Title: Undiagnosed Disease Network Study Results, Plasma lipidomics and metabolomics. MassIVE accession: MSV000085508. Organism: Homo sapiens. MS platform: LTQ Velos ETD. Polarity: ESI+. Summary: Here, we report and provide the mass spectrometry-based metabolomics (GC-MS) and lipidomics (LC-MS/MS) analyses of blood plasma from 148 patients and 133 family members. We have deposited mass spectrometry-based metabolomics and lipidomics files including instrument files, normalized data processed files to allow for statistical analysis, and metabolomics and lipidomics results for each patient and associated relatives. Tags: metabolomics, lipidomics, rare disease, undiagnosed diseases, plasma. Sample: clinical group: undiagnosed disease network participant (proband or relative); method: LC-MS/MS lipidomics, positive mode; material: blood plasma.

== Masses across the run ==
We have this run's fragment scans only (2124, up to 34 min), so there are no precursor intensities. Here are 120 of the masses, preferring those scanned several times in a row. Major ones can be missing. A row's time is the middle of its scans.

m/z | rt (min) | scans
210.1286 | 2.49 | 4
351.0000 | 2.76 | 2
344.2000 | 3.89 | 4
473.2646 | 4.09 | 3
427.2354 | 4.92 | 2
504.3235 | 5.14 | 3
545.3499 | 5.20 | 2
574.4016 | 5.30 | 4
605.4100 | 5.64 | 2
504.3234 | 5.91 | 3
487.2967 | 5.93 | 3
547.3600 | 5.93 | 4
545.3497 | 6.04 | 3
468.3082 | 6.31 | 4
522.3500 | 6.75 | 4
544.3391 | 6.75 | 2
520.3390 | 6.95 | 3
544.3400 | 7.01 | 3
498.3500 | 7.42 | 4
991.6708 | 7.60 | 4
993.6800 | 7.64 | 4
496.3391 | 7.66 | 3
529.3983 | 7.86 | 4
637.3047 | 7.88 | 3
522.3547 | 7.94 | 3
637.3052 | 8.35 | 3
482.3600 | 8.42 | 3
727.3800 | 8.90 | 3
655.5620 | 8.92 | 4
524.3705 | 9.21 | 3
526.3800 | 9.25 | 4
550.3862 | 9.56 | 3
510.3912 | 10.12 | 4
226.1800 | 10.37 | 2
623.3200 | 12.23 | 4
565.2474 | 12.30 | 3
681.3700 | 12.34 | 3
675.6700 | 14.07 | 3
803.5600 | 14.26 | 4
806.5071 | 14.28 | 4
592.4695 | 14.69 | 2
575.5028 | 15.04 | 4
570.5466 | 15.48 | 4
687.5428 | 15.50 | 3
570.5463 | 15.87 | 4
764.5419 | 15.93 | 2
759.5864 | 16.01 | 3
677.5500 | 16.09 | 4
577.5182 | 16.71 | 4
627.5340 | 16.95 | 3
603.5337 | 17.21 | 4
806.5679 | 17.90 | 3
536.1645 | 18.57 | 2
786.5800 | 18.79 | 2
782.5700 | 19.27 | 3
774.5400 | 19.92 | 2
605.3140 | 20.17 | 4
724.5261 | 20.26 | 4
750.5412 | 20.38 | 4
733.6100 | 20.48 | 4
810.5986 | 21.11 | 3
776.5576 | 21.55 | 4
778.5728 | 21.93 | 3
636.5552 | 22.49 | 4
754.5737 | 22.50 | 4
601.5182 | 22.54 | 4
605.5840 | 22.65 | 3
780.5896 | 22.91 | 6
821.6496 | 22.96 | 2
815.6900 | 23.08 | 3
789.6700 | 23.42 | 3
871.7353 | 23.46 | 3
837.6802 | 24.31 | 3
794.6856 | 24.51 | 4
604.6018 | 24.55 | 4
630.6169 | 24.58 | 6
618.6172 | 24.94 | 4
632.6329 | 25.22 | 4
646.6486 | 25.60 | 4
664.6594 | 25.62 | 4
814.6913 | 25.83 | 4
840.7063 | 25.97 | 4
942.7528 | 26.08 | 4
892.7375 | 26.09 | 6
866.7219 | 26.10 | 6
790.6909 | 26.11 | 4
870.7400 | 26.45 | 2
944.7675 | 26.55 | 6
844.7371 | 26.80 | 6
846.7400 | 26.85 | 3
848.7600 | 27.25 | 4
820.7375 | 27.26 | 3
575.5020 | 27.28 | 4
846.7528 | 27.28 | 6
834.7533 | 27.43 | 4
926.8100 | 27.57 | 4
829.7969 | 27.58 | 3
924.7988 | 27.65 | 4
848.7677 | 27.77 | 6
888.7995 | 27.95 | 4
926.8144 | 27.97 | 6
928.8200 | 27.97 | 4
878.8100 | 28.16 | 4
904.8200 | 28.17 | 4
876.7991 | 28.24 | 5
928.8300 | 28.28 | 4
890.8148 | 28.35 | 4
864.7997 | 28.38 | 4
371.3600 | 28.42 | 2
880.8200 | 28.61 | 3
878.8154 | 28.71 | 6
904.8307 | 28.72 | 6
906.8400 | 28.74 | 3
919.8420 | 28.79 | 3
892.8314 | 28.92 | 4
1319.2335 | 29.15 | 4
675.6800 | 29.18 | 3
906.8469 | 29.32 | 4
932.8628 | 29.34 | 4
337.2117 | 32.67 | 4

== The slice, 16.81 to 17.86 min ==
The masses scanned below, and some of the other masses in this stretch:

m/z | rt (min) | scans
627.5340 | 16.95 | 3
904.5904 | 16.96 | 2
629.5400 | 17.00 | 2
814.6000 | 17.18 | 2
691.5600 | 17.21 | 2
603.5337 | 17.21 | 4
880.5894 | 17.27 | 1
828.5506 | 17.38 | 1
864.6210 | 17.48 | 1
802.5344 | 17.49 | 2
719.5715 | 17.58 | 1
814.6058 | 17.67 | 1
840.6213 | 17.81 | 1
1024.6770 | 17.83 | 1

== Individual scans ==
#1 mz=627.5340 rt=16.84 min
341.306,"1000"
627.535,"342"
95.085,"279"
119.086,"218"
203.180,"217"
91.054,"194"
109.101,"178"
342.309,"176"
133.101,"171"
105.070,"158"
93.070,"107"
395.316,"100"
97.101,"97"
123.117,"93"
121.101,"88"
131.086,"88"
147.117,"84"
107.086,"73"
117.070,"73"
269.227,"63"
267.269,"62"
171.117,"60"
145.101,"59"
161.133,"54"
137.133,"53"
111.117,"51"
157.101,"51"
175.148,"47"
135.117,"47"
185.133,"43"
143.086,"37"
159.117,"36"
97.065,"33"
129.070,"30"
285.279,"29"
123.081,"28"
Fragments: 341.306 C21H41O3+, 95.085 C7H11+. Best ion formula, uncertain: C41H71O4+.

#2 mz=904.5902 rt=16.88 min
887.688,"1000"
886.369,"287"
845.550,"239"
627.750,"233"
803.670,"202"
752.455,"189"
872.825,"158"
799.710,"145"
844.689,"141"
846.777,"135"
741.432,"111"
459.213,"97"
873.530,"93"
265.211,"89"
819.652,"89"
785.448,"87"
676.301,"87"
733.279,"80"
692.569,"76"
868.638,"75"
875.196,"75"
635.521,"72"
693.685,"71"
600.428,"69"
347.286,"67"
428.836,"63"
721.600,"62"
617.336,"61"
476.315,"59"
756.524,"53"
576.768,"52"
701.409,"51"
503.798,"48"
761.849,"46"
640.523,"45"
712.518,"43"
Assigned ions: 721.600 C44H81O7+, 692.569 C38H78NO9+, 459.213 C22H36O8P+. Best ion formula, uncertain: C47H87NO13P+. Much of the strong signal is not assigned to this ion.

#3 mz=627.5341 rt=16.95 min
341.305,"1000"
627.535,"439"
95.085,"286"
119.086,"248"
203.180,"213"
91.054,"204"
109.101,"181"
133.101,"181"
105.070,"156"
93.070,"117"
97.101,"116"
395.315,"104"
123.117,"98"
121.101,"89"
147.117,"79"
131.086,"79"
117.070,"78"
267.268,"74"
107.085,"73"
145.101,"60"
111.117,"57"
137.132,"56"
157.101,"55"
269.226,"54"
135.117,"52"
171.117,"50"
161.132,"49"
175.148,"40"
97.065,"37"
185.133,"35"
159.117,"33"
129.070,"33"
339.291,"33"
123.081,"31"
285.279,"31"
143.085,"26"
Assigned product ions: 341.305 C21H41O3+, 203.180 C15H23+, 119.086 C9H11+, 95.085 C7H11+. Best ion formula, uncertain: C41H71O4+.

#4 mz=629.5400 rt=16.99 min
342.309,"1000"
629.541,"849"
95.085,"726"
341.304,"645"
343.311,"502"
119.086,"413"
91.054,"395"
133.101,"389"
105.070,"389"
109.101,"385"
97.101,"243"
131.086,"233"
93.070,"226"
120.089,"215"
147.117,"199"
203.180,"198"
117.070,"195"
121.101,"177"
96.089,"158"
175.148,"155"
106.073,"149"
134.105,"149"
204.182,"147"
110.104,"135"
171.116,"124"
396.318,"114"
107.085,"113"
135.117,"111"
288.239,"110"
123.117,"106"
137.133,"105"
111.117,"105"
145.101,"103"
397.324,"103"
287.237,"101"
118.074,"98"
Best ion formula, uncertain: C41H71O4+. The selected precursor is its M+2 isotope peak. Confidence 0.83.

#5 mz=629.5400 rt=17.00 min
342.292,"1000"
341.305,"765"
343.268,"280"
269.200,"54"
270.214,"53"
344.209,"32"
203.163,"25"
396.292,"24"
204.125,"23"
Best ion formula, uncertain: C41H71O4+.

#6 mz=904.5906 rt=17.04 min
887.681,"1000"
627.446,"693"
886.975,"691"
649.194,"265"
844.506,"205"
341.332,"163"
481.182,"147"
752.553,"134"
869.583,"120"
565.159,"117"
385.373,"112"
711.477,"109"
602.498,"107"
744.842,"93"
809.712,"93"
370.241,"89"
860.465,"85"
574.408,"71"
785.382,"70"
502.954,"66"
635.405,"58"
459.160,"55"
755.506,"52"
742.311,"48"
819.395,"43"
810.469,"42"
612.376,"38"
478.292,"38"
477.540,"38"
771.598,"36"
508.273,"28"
Best ion formula, uncertain: C47H87NO13P+. A better scan would help confirm this. Much of the strong signal is not assigned to this ion.

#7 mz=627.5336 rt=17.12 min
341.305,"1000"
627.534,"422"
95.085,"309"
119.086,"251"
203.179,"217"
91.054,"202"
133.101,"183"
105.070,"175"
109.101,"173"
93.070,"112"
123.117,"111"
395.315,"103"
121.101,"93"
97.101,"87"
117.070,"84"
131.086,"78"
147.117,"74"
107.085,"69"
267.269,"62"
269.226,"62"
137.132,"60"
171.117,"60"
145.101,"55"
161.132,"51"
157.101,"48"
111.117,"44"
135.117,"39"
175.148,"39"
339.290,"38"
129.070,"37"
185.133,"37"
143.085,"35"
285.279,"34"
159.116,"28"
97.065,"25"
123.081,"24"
Peaks explained: 341.305 C21H41O3+, 95.085 C7H11+. Best ion formula, uncertain: C41H71O4+.

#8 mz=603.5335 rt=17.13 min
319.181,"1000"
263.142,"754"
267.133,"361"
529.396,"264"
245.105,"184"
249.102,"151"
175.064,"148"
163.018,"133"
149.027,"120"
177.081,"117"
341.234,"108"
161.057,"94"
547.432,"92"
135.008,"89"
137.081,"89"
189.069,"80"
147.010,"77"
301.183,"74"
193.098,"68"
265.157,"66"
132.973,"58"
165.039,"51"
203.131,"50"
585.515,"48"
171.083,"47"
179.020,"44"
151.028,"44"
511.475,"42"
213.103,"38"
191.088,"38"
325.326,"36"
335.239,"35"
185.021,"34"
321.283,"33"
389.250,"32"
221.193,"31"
Ion formula C39H71O4+; adduct and structure open. A better scan would help confirm this. Much of the strong signal is not assigned to this ion.

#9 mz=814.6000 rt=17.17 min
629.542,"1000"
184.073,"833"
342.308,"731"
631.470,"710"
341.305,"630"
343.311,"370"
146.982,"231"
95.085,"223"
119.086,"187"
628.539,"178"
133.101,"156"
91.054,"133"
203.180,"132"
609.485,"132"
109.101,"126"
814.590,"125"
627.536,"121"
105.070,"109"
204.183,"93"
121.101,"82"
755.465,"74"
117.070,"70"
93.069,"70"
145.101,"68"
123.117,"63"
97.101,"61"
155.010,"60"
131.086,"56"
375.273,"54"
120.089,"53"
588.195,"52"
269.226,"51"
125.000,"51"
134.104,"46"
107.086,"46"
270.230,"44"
Low-mass fragments fit 133.101 C10H13+, 119.086 C9H11+, 109.101 C8H13+, 95.085 C7H11+, 91.054 C7H7+. No formula scored well. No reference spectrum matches.

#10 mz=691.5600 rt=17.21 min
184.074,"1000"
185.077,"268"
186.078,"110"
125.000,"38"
Likely inorganic or metal-containing ion. A better scan would help confirm this. Confidence 0.56.

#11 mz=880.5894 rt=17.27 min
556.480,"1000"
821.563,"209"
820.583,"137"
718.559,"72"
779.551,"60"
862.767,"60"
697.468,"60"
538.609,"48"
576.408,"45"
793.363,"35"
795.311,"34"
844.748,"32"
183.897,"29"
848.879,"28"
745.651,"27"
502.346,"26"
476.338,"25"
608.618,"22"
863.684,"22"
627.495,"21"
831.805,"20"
Best ion formula, uncertain: C45H87NO13P+. A better scan would help confirm this.

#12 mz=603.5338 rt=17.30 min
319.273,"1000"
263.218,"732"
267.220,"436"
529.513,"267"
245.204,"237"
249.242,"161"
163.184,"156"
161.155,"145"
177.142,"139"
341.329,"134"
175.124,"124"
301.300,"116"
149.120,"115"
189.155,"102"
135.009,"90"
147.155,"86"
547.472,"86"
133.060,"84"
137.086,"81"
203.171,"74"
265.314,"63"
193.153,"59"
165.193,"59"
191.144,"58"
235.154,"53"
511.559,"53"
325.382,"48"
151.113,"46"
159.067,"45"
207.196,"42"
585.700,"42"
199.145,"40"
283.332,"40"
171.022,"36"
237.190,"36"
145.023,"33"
Best ion formula, uncertain: C39H71O4+. A better scan would help confirm this. Much of the strong signal is not assigned to this ion.

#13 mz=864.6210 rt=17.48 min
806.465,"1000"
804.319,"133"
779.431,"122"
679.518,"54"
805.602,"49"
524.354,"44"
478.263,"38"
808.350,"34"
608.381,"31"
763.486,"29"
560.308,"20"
Best ion formula, uncertain: C46H90NO11S+. A better scan would help confirm this. Much of the strong signal is not assigned to this ion.

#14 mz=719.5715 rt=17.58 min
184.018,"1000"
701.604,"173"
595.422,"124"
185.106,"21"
Best ion formula, uncertain: C39H80N2O7P+. A better scan would help confirm this.

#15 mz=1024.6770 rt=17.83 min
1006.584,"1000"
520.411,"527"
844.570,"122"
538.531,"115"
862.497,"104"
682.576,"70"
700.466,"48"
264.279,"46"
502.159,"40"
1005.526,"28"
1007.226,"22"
Best ion formula, uncertain: C52H98NO18+. A better scan would help confirm this. Much of the strong signal is not assigned to this ion.

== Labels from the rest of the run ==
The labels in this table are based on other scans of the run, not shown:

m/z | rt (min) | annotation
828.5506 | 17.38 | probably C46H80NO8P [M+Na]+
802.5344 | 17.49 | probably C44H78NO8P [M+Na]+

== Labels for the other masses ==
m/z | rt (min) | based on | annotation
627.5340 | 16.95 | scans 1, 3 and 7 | tentatively C41H71O4+
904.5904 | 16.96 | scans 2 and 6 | tentatively C47H87NO13P+ (the spectrum may be mixed)
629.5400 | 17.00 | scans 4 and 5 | perhaps an isotope peak of C41H71O4+
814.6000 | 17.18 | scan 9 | unknown
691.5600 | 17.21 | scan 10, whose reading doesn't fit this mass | unknown
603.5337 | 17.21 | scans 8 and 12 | probably C39H71O4+ (the spectrum may be mixed)
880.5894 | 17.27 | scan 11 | tentatively C45H87NO13P+
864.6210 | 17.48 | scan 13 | tentatively C46H90NO11S+ (the spectrum may be mixed)
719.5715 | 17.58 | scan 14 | tentatively C39H80N2O7P+
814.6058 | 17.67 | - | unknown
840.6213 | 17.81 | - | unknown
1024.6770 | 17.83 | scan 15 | tentatively C52H98NO18+ (the spectrum may be mixed)